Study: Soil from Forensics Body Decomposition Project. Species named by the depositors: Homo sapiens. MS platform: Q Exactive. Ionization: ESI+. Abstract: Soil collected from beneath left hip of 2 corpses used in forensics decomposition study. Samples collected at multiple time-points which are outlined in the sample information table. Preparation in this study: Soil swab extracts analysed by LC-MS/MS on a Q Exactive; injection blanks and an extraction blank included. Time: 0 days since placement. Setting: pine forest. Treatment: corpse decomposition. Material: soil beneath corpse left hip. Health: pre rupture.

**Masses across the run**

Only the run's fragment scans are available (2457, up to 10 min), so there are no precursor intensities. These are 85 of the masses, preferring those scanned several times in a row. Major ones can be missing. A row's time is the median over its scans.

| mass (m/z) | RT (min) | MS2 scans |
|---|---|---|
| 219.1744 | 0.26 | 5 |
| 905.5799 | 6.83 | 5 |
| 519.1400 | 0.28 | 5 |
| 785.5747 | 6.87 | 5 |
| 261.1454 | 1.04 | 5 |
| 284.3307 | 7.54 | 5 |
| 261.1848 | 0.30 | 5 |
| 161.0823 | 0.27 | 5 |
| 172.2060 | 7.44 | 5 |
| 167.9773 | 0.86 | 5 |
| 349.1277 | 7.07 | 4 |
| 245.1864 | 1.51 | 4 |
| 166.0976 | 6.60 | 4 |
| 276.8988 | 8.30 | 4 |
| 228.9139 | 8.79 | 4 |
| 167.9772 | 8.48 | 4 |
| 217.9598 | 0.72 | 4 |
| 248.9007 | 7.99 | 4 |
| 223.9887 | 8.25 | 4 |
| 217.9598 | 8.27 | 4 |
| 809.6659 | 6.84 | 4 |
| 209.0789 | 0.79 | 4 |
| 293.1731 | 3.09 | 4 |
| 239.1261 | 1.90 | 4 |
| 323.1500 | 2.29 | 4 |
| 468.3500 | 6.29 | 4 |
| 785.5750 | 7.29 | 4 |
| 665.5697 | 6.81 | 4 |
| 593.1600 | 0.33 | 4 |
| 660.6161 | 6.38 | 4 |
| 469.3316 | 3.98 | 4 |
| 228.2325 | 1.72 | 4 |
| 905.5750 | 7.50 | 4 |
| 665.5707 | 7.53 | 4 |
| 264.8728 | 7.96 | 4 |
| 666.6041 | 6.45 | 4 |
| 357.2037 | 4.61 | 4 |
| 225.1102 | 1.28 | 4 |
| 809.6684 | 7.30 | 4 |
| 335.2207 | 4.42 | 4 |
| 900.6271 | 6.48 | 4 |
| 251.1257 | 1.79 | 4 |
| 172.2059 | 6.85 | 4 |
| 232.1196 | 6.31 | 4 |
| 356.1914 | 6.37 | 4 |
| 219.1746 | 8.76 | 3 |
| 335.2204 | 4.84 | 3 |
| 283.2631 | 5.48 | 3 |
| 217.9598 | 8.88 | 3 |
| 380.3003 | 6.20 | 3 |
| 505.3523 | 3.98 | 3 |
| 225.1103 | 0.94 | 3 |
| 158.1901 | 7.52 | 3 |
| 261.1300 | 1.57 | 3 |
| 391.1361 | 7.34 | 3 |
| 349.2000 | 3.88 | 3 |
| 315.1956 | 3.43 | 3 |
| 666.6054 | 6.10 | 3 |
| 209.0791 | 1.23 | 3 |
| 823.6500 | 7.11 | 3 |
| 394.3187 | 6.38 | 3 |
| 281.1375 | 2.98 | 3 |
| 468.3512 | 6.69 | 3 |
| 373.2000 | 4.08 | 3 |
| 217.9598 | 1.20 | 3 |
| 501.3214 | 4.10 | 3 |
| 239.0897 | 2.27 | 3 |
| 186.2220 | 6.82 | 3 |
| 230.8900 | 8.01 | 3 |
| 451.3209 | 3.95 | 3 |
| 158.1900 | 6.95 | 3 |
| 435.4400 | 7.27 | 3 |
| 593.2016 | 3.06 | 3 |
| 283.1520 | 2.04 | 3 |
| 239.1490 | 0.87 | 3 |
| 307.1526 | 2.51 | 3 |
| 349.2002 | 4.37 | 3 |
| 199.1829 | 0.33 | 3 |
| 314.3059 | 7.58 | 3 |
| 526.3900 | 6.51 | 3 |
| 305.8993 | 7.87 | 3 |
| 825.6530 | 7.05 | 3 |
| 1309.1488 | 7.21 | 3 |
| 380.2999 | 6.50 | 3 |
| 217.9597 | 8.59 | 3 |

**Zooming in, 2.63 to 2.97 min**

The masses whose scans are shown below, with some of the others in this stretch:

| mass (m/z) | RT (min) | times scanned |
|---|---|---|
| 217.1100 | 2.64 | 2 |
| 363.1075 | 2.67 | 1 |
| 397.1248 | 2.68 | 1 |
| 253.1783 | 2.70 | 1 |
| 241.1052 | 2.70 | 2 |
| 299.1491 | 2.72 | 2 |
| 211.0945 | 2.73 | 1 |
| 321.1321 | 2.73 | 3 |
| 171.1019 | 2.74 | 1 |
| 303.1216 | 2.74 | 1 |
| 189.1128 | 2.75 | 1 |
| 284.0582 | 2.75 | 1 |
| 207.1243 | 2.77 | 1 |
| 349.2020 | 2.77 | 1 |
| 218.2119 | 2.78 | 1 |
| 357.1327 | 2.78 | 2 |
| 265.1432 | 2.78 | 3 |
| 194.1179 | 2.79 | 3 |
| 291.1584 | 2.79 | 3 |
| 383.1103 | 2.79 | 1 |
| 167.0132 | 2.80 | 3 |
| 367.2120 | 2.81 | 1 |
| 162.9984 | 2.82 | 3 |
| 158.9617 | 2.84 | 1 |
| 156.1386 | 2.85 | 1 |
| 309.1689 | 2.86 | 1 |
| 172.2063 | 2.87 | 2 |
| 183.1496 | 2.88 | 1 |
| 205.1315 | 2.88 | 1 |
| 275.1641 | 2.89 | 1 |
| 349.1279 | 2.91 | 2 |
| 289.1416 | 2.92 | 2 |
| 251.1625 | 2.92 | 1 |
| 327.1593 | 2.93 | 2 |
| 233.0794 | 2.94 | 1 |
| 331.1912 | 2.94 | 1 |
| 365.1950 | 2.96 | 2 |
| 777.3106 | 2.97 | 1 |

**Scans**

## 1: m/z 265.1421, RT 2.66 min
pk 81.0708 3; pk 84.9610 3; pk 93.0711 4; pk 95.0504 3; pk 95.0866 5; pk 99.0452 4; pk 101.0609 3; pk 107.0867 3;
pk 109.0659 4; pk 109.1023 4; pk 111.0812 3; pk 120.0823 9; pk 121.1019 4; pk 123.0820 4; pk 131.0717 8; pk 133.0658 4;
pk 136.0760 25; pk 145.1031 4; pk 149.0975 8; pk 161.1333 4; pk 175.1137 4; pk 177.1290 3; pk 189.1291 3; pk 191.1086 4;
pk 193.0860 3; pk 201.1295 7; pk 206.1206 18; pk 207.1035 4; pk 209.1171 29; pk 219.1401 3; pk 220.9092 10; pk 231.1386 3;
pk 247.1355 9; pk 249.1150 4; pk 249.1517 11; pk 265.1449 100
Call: By mass alone: 109.1023 C8H13+, 109.0659 C7H9O+, 99.0452 C5H7O2+, 95.0866 C7H11+, 93.0711 C7H9+.

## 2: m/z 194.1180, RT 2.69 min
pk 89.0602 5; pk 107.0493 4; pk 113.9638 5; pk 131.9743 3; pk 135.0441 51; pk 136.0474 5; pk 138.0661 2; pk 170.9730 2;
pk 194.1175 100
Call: Ion formula C11H16NO2+; adduct and structure open. Estimated probability 0.99.

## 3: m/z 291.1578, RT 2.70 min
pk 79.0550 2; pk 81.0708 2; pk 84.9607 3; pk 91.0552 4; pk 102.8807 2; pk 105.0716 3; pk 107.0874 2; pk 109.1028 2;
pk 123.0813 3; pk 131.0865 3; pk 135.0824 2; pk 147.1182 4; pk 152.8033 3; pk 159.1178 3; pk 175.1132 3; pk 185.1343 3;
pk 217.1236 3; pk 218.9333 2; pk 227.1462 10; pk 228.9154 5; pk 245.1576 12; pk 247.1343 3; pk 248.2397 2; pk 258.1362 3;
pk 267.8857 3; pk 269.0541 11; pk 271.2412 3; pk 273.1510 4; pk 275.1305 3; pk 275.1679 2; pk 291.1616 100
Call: Tentative composition C17H23O4+. A better scan would help confirm this.

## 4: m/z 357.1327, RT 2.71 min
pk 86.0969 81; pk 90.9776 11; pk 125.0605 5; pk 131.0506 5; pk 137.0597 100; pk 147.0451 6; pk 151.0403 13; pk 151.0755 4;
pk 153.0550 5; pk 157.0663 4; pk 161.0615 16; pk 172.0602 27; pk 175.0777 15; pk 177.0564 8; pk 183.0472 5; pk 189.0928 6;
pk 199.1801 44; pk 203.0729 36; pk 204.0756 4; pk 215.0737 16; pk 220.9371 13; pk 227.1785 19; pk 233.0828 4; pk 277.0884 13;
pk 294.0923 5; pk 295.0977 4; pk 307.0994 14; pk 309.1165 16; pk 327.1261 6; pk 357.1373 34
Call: By mass alone: 125.0605 C7H9O2+, 86.0969 C5H12N+.

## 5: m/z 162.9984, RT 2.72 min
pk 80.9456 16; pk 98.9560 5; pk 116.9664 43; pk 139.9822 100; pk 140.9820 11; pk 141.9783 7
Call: Reads as inorganic or metal-containing ion. Estimated probability 0.80.

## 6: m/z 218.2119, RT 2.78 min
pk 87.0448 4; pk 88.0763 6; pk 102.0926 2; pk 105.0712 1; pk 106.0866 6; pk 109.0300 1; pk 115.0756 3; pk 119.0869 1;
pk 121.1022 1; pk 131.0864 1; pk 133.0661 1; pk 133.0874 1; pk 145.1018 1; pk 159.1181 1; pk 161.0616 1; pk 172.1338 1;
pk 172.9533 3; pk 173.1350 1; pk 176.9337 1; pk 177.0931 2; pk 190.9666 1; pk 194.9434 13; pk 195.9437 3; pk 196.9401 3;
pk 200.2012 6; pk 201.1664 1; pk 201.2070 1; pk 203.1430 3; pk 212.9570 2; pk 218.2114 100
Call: Ion formula C12H28NO2+; adduct and structure open.

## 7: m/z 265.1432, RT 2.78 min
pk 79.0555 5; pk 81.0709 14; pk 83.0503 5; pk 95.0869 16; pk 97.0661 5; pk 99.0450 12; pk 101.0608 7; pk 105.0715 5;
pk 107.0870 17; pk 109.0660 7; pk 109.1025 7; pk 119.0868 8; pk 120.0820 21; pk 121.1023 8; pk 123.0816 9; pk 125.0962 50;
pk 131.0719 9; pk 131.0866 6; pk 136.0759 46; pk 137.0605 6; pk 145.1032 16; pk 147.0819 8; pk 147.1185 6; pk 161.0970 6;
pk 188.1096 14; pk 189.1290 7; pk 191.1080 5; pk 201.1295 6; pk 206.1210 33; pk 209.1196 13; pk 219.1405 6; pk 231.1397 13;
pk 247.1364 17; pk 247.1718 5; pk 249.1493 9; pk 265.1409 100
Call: By mass alone: 123.0816 C8H11O+, 120.0820 C8H10N+, 119.0868 C9H11+, 99.0450 C5H7O2+, 81.0709 C6H9+.

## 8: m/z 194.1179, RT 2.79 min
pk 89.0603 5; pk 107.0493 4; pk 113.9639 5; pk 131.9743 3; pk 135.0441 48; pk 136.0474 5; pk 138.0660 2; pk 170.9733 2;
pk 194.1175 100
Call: Ion formula C11H16NO2+; adduct and structure open. Estimated probability 0.99.

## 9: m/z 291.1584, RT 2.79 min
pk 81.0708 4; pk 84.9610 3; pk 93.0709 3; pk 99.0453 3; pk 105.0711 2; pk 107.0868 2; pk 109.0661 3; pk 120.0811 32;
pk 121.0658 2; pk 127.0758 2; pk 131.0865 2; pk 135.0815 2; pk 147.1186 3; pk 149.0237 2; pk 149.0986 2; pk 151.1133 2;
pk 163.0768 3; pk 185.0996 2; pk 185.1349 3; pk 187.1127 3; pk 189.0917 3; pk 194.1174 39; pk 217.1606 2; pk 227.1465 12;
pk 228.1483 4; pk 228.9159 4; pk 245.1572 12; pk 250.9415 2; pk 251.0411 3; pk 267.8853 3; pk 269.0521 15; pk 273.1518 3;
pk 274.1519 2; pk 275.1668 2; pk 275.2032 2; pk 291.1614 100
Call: By mass alone: 120.0811 C8H10N+, 109.0661 C7H9O+, 99.0453 C5H7O2+, 93.0709 C7H9+, 81.0708 C6H9+.

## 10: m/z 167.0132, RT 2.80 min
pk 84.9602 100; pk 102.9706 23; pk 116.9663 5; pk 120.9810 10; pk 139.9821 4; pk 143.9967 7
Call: Reads as inorganic or metal-containing ion. Estimated probability 0.80.

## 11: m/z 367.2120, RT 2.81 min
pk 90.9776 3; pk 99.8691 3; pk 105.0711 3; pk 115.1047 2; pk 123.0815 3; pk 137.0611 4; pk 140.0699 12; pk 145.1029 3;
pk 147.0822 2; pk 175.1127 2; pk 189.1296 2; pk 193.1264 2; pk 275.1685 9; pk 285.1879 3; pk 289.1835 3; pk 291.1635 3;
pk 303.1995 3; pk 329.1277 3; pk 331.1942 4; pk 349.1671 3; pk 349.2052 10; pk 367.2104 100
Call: Tentative composition C20H31O6+.

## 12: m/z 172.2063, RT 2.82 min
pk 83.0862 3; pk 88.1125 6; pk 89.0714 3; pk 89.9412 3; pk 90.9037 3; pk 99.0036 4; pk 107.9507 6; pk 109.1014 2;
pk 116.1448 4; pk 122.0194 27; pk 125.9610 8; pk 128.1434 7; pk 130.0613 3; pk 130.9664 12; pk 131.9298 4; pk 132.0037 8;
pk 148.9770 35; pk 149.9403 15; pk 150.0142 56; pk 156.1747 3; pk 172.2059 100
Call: Tentative composition C11H26N+. Much of the strong signal is not assigned to this ion.

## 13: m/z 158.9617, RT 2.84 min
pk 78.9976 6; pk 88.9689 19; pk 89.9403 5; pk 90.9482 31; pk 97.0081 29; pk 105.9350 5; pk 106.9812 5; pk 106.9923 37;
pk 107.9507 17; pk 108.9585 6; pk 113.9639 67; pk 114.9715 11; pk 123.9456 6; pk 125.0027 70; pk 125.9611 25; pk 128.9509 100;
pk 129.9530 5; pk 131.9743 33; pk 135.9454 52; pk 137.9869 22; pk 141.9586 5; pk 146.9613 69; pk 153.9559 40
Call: Reads as salt cluster ion. Estimated probability 0.80.

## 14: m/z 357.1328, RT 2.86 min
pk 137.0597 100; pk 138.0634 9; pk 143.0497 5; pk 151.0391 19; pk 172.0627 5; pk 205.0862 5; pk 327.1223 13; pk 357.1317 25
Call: Ion formula C20H21O6+; adduct and structure open. Estimated probability 1.00.

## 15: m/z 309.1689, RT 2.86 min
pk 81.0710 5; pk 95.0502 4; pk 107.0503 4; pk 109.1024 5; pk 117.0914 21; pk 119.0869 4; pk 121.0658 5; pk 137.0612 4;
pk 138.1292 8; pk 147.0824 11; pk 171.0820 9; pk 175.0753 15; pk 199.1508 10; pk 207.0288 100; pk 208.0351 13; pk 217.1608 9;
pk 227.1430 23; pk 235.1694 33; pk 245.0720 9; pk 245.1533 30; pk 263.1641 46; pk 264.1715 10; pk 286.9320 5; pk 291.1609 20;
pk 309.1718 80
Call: Tentative composition C17H25O5+. Another ion of the same compound would help confirm this. Estimated probability 0.79.

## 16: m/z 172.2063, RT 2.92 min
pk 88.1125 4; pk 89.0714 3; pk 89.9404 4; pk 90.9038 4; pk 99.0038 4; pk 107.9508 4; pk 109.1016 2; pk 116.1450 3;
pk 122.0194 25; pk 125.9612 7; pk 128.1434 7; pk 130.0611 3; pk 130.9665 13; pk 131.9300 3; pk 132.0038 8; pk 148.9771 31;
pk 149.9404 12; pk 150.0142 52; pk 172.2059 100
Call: Tentative composition C11H26N+. Much of the strong signal is not assigned to this ion.

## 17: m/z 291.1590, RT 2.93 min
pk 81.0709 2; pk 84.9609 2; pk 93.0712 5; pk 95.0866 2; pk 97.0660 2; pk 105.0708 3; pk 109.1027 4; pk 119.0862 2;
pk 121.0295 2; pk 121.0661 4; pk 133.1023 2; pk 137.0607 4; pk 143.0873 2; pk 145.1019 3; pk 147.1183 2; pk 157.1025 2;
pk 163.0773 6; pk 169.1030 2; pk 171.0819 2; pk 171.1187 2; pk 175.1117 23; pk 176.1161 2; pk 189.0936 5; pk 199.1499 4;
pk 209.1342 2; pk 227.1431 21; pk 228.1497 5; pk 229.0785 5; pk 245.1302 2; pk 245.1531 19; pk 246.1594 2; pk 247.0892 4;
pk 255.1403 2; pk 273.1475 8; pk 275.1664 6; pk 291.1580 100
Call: C17H23O4+; most likely C17H22O4 as [M+H]+. No structure assigned. Estimated probability 0.92.

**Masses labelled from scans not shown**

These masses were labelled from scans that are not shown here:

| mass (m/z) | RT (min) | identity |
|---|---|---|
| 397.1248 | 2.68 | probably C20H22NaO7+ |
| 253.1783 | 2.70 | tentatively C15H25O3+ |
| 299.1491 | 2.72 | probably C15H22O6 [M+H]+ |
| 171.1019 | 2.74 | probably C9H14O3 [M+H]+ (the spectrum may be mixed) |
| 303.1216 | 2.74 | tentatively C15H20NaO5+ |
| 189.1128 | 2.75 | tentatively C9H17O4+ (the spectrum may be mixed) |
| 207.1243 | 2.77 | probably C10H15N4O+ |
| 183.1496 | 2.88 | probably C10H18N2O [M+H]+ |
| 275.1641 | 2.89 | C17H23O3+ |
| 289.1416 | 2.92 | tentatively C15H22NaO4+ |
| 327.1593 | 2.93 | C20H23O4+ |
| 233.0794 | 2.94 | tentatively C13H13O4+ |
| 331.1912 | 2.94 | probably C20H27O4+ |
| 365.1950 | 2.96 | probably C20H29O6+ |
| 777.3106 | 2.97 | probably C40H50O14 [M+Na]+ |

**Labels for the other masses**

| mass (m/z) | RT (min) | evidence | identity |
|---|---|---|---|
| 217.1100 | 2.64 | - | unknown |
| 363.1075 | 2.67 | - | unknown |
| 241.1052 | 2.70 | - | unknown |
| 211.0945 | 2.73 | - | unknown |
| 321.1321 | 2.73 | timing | probably [M+Na]+ of the molecule that gives 299.1491 (C15H22O6) |
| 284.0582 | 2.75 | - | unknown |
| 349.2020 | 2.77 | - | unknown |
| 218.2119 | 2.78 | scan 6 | probably C12H28NO2+ |
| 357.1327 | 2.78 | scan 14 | C20H21O6+ |
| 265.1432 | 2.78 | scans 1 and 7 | unknown |
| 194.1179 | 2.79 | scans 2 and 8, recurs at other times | C11H16NO2+ (perhaps background, or a peak's tail) |
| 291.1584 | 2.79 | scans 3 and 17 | probably C17H22O4 [M+H]+ |
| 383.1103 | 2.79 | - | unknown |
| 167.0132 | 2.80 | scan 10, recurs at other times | probably an inorganic or metal-containing ion (perhaps background, or a peak's tail) |
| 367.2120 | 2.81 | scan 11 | tentatively C20H31O6+ |
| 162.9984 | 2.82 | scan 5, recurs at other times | probably an inorganic or metal-containing ion (perhaps background, or a peak's tail) |
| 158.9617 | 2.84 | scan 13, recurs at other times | probably a salt cluster ion (perhaps background, or a peak's tail) |
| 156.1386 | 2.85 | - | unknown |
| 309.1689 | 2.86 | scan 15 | tentatively C17H25O5+ |
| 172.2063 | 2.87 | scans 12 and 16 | tentatively C11H26N+ (the spectrum may be mixed) |
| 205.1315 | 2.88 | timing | probably [M+Na]+ of the molecule that gives 183.1496 (C10H18N2O) |
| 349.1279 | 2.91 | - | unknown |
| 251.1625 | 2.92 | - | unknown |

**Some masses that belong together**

- At 2.72 min, 2 masses probably come from one molecule, C15H22O6: 299.1491 [M+H]+ and 321.1321 [M+Na]+.
- At 2.88 min, 2 masses probably come from one molecule, C10H18N2O: 183.1496 [M+H]+ and 205.1315 [M+Na]+.